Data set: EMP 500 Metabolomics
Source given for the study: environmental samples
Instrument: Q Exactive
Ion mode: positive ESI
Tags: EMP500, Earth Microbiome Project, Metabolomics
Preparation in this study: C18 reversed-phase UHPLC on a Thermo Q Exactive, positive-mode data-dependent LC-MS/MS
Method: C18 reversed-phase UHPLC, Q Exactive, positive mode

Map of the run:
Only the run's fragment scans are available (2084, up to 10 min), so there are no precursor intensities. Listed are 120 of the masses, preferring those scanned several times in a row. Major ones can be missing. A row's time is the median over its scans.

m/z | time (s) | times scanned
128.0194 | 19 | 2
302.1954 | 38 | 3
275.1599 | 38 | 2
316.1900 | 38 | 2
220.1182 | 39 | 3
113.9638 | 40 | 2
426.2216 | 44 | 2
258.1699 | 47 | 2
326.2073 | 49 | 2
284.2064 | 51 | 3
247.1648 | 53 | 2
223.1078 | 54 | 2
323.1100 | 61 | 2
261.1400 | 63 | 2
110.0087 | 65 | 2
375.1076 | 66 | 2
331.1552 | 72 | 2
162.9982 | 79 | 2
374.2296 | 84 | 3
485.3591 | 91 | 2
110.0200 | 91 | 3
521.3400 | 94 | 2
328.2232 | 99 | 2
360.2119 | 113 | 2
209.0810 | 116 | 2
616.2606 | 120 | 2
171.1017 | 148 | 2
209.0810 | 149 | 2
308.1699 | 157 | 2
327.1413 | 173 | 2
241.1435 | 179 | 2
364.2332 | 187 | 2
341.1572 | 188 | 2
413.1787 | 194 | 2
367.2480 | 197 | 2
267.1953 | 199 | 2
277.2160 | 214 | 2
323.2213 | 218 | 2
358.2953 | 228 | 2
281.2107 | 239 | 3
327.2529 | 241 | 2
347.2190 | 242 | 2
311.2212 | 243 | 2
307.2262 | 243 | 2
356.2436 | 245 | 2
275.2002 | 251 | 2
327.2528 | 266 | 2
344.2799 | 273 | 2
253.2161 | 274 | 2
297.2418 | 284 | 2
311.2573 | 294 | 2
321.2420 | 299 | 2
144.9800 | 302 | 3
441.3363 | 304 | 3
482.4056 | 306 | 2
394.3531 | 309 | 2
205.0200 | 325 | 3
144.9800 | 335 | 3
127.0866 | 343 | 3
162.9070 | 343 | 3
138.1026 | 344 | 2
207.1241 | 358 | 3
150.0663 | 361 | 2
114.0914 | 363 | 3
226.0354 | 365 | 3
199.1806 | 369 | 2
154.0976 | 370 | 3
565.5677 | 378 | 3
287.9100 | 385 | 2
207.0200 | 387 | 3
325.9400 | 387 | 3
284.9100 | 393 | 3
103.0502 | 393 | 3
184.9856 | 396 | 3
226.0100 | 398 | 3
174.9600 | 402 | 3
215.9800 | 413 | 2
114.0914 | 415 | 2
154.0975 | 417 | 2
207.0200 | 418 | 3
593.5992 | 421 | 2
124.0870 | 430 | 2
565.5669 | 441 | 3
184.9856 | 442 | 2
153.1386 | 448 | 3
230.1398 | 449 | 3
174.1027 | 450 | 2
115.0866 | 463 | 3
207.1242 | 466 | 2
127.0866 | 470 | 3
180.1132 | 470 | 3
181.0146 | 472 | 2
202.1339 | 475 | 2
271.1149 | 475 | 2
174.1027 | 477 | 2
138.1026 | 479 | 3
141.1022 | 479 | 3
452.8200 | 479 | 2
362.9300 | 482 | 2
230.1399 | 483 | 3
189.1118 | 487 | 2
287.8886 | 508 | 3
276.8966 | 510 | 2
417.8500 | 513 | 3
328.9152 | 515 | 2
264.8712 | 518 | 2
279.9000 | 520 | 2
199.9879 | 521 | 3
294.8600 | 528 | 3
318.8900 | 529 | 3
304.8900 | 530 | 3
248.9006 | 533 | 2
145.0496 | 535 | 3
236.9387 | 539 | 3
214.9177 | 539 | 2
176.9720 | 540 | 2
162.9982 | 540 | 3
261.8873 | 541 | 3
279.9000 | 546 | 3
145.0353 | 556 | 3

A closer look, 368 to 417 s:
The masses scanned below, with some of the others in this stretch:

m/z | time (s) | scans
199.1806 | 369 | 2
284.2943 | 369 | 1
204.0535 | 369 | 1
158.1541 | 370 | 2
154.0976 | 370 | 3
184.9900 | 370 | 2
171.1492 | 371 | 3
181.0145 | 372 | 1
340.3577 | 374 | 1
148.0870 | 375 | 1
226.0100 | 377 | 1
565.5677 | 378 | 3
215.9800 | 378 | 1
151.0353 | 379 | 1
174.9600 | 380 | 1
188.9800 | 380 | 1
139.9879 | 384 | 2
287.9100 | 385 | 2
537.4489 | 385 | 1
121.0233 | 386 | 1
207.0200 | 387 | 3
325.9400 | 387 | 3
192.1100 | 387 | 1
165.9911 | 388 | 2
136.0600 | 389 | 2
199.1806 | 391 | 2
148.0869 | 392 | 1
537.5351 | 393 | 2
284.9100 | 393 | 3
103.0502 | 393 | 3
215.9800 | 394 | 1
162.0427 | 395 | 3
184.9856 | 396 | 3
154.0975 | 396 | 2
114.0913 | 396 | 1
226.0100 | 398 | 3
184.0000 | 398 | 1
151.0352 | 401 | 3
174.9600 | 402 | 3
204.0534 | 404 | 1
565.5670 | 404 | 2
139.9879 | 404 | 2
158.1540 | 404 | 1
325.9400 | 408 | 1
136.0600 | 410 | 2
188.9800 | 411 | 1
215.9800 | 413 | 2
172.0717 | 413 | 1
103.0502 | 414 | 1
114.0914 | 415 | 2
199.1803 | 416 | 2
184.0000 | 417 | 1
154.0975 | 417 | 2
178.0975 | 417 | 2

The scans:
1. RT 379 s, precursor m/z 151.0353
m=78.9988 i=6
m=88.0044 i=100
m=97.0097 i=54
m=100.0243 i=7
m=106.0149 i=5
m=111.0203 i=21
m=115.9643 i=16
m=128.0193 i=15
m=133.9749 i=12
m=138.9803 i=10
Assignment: Reads as magnesium adduct ion (MgC5H7N2O2+). A better scan would help confirm this. Confidence 0.80.

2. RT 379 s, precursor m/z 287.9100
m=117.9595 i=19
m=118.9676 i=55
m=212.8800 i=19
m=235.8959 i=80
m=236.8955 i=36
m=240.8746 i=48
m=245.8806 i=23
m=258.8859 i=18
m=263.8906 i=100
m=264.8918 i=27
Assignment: Reads as inorganic or metal-containing ion. Confidence 0.80.

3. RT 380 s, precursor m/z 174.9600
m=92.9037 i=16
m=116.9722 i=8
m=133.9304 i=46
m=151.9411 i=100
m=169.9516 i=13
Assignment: Reads as inorganic or metal-containing ion. Confidence 0.80.

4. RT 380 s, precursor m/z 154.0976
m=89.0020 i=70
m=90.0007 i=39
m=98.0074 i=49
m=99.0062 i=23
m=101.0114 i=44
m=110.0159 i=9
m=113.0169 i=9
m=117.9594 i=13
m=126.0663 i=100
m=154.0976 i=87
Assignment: Likely formula C7H11N3O ([M+H]+, ion C7H12N3O+). Much of the strong signal is not assigned to this ion.

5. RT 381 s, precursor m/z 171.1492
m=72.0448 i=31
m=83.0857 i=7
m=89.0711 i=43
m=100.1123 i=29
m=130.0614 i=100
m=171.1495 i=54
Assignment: Likely formula C9H18N2O ([M+H]+, ion C9H19N2O+). Confidence 0.92.
Peak assignments: 72.0448 = C3H6NO+ | 83.0857 = C6H11+ | 89.0711 = C3H9N2O+ | 100.1123 = C6H14N+ | 171.1495 = C9H19N2O+ precursor

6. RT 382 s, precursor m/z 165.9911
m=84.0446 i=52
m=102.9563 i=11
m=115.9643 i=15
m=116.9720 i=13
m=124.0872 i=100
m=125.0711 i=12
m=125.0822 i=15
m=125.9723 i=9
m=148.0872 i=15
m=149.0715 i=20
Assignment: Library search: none. Formula: undetermined.

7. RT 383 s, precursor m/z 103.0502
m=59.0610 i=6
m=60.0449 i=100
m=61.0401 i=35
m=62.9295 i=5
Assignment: Likely Acetylurea, CC(=O)NC(N)=O (C3H6N2O2, [M+H]+). Confidence 0.80.
Peak assignments: 59.0610 = C2H7N2+ | 60.0449 = C2H6NO+
Candidates for C3H6N2O2 [M+H]+, with the chance of each: Acetylurea, CC(=O)NC(N)=O: 0.80 | not listed: 0.20

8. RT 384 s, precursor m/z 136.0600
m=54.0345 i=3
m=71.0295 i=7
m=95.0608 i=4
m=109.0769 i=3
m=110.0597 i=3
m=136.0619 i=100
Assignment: Tentative composition C4H10NO4+. A better scan would help confirm this.

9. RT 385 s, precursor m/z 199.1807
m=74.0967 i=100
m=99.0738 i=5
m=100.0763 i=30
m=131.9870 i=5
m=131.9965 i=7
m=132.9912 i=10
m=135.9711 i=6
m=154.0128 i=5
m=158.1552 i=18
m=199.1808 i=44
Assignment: Likely formula C11H22N2O ([M+H]+, ion C11H23N2O+). Confidence 0.82.
Peak assignments: 74.0967 = C4H12N+ | 100.0763 = C5H10NO+ | 158.1552 = C9H20NO+ | 199.1808 = C11H23N2O+ precursor
Candidates for C11H22N2O [M+H]+, with the chance of each: 3-cyclohexyl-1,1-diethylurea, CCN(CC)C(=O)NC1CCCCC1: 0.36 | not listed: 0.64

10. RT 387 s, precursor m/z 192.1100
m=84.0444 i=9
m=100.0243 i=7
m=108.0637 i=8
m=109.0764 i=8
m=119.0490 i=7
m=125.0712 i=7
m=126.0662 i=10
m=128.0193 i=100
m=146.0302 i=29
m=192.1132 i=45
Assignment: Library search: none. Formula: undetermined. Low-mass fragments fit 109.0764 C6H9N2+, 84.0444 C4H6NO+.

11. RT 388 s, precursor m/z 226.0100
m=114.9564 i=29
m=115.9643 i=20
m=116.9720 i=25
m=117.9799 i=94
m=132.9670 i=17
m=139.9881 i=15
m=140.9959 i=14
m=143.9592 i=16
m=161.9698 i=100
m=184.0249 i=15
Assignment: Reads as inorganic or metal-containing ion. Confidence 0.80.

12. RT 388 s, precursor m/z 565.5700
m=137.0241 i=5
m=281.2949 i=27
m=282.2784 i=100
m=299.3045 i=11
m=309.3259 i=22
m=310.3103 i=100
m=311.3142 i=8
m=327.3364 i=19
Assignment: [M+H]+ of C36H72N2O2; probably N-[2-(hexadecanoylamino)ethyl]octadecanamide, CCCCCCCCCCCCCCCCCC(=O)NCCNC(=O)CCCCCCCCCCCCCCC or a near isomer. Confidence 0.73.
Peak assignments: 281.2949 = C18H37N2+ | 282.2784 = C18H36NO+ | 299.3045 = C18H39N2O+ | 309.3259 = C20H41N2+ | 310.3103 = C20H40NO+ | 327.3364 = C20H43N2O+

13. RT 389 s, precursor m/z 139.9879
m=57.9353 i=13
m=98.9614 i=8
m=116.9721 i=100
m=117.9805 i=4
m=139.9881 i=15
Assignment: Reads as inorganic or metal-containing ion. A better scan would help confirm this. Confidence 0.78.

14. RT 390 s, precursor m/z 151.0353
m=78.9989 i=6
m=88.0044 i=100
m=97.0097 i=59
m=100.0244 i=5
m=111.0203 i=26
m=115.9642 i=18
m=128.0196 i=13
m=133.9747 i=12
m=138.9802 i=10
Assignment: Reads as magnesium adduct ion (MgC5H7N2O2+). A better scan would help confirm this. Confidence 0.80.

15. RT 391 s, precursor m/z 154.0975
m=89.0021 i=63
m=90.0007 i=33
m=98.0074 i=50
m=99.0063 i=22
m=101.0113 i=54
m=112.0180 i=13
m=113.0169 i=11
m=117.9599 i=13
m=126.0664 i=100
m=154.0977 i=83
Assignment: Likely formula C7H11N3O ([M+H]+, ion C7H12N3O+). Much of the strong signal is not assigned to this ion.

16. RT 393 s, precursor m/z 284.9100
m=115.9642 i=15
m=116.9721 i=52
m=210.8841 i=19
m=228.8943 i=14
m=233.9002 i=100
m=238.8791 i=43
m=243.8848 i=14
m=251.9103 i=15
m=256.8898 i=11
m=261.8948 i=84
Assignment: Reads as inorganic or metal-containing ion. Confidence 0.80.

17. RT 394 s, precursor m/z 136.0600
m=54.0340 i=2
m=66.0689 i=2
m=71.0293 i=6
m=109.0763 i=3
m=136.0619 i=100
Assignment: Tentative composition C5H6N5+.

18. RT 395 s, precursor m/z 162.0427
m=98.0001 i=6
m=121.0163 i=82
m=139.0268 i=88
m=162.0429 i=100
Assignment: Reads as calcium adduct ion (CaC2H10N4O2+). Confidence 0.67.

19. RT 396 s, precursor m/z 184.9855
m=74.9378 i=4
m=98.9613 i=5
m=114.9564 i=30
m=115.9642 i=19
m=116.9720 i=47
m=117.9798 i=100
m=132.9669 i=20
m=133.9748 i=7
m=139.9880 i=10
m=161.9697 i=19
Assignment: Reads as inorganic or metal-containing ion. Confidence 0.80.

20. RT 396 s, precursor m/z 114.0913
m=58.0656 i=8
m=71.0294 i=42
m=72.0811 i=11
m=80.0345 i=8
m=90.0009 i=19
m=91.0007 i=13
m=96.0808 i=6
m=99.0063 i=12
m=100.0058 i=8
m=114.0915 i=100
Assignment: Ion formula C6H12NO+; adduct and structure open.

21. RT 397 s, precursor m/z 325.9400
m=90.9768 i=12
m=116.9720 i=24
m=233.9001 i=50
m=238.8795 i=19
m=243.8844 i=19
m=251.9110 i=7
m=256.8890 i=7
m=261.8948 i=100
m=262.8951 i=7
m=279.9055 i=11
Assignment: Reads as inorganic or metal-containing ion. Confidence 0.80.

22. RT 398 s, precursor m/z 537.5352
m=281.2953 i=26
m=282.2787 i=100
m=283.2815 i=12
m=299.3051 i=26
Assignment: [M+H]+ of C34H68N2O2; a weak lead is N-[2-(hexadecanoylamino)ethyl]hexadecanamide, CCCCCCCCCCCCCCCC(=O)NCCNC(=O)CCCCCCCCCCCCCCC or something close to it. Confidence 0.68. Likely class: Fatty Acyls.
Peak assignments: 281.2953 = C18H37N2+ | 282.2787 = C18H36NO+ | 299.3051 = C18H39N2O+

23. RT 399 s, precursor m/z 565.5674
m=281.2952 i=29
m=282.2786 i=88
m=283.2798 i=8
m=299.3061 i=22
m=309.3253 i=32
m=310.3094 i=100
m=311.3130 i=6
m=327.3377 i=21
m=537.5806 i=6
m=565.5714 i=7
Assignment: [M+H]+ of C36H72N2O2; probably N-[2-(hexadecanoylamino)ethyl]octadecanamide, CCCCCCCCCCCCCCCCCC(=O)NCCNC(=O)CCCCCCCCCCCCCCC or a near isomer. Confidence 0.73. Likely class: Fatty Acyls.
Peak assignments: 281.2952 = C18H37N2+ | 282.2786 = C18H36NO+ | 299.3061 = C18H39N2O+ | 309.3253 = C20H41N2+ | 310.3094 = C20H40NO+ | 327.3377 = C20H43N2O+ | 565.5714 = C36H73N2O2+ precursor

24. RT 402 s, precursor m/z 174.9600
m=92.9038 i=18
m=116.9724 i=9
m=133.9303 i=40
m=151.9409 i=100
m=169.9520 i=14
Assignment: Reads as inorganic or metal-containing ion. Confidence 0.80.

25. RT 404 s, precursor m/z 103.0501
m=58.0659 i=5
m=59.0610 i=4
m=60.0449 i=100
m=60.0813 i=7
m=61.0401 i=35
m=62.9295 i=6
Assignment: Likely Acetylurea, CC(=O)NC(N)=O (C3H6N2O2, [M+H]+). Confidence 0.80.
Peak assignments: 59.0610 = C2H7N2+ | 60.0449 = C2H6NO+
Candidates for C3H6N2O2 [M+H]+, with the chance of each: Acetylurea, CC(=O)NC(N)=O: 0.80 | not listed: 0.20

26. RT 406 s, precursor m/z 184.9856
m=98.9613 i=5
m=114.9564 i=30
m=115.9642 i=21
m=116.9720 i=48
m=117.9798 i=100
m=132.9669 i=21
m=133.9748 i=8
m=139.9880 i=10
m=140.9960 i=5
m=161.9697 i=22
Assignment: Reads as inorganic or metal-containing ion. Confidence 0.80.

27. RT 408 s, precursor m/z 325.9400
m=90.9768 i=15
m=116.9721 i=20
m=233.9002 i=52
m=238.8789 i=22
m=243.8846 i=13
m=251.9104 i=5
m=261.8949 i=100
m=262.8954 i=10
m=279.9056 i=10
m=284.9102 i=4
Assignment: Reads as inorganic or metal-containing ion. Confidence 0.80.

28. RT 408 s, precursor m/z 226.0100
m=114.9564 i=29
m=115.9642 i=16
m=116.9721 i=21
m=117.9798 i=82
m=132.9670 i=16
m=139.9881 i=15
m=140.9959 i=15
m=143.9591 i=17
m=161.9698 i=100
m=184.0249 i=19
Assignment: Reads as inorganic or metal-containing ion. Confidence 0.80.

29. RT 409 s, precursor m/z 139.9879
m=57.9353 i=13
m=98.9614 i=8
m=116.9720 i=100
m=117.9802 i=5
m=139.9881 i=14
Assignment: Reads as inorganic or metal-containing ion. A better scan would help confirm this. Confidence 0.78.

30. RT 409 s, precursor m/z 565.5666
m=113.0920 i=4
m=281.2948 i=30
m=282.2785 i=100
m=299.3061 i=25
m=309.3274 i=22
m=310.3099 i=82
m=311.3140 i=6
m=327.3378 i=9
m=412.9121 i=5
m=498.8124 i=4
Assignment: [M+H]+ of C36H72N2O2; probably N-[2-(hexadecanoylamino)ethyl]octadecanamide, CCCCCCCCCCCCCCCCCC(=O)NCCNC(=O)CCCCCCCCCCCCCCC or a near isomer. Confidence 0.73.
Peak assignments: 281.2948 = C18H37N2+ | 282.2785 = C18H36NO+ | 299.3061 = C18H39N2O+ | 309.3274 = C20H41N2+ | 310.3099 = C20H40NO+ | 327.3378 = C20H43N2O+

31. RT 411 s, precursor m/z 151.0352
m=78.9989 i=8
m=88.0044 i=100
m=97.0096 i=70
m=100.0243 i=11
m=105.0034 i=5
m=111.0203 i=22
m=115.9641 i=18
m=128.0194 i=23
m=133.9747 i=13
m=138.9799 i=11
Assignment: Reads as magnesium adduct ion (MgC5H7N2O2+). A better scan would help confirm this. Confidence 0.80.

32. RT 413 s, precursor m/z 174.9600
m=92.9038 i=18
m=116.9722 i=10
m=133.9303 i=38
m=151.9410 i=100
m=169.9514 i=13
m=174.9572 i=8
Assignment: Reads as inorganic or metal-containing ion. Confidence 0.80.

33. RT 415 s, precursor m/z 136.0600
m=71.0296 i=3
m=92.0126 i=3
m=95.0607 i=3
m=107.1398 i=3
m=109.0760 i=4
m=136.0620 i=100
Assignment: Tentative composition C4H10NO4+. A better scan would help confirm this.

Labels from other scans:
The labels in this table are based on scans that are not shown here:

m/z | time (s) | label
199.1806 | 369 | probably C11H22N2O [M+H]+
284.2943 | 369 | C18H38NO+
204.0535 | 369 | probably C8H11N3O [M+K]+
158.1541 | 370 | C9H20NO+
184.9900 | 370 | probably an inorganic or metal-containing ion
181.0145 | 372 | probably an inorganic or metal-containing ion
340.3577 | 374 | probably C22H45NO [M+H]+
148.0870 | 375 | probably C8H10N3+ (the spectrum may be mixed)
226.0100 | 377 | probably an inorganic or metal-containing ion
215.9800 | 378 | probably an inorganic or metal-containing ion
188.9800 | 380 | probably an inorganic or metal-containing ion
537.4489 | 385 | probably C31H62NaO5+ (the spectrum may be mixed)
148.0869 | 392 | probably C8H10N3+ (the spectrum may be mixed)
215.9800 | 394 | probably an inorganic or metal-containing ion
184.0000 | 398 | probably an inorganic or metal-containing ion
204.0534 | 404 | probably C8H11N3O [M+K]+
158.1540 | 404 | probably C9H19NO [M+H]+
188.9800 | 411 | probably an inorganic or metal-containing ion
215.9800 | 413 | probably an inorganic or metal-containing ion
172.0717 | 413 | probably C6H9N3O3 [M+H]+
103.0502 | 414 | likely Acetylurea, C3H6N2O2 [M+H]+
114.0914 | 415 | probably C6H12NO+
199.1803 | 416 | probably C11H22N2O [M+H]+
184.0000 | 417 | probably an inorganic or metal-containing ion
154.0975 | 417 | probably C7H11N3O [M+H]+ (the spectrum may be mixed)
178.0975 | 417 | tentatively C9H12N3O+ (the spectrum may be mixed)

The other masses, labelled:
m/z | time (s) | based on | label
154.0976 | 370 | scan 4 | probably C7H11N3O [M+H]+ (the spectrum may be mixed)
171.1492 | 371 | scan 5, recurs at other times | probably C9H18N2O [M+H]+ (perhaps background, or a peak's tail)
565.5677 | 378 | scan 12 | likely N-[2-(hexadecanoylamino)ethyl]octadecanamide or an isomer, C36H72N2O2 [M+H]+, usually a lab contaminant
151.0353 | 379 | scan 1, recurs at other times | probably a magnesium adduct ion (perhaps background, or a peak's tail)
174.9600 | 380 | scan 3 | probably an inorganic or metal-containing ion
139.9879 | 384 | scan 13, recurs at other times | probably an inorganic or metal-containing ion (perhaps background, or a peak's tail)
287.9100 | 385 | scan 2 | probably an inorganic or metal-containing ion
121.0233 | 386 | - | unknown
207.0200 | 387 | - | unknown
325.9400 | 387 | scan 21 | probably an inorganic or metal-containing ion
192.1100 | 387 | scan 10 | unknown
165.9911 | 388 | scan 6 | unknown
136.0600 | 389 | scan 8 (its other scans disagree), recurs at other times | tentatively C4H10NO4+ (perhaps background, or a peak's tail)
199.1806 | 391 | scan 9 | probably C11H22N2O [M+H]+
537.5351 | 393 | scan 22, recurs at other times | tentatively N-[2-(hexadecanoylamino)ethyl]hexadecanamide or an isomer, C34H68N2O2 [M+H]+, usually a lab contaminant (perhaps background, or a peak's tail)
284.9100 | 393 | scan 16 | probably an inorganic or metal-containing ion
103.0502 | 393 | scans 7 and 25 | likely Acetylurea, C3H6N2O2 [M+H]+
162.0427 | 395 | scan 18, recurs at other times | probably a calcium adduct ion (perhaps background, or a peak's tail)
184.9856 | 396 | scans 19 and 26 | probably an inorganic or metal-containing ion
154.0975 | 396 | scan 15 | probably C7H11N3O [M+H]+ (the spectrum may be mixed)
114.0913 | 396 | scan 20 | probably C6H12NO+
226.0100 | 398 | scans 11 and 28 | probably an inorganic or metal-containing ion
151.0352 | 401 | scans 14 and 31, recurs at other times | probably a magnesium adduct ion (perhaps background, or a peak's tail)
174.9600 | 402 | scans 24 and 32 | probably an inorganic or metal-containing ion
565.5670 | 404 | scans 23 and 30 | likely N-[2-(hexadecanoylamino)ethyl]octadecanamide or an isomer, C36H72N2O2 [M+H]+, usually a lab contaminant
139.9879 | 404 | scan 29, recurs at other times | probably an inorganic or metal-containing ion (perhaps background, or a peak's tail)
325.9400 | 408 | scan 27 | probably an inorganic or metal-containing ion
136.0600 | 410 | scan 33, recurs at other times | tentatively C4H10NO4+ (perhaps background, or a peak's tail)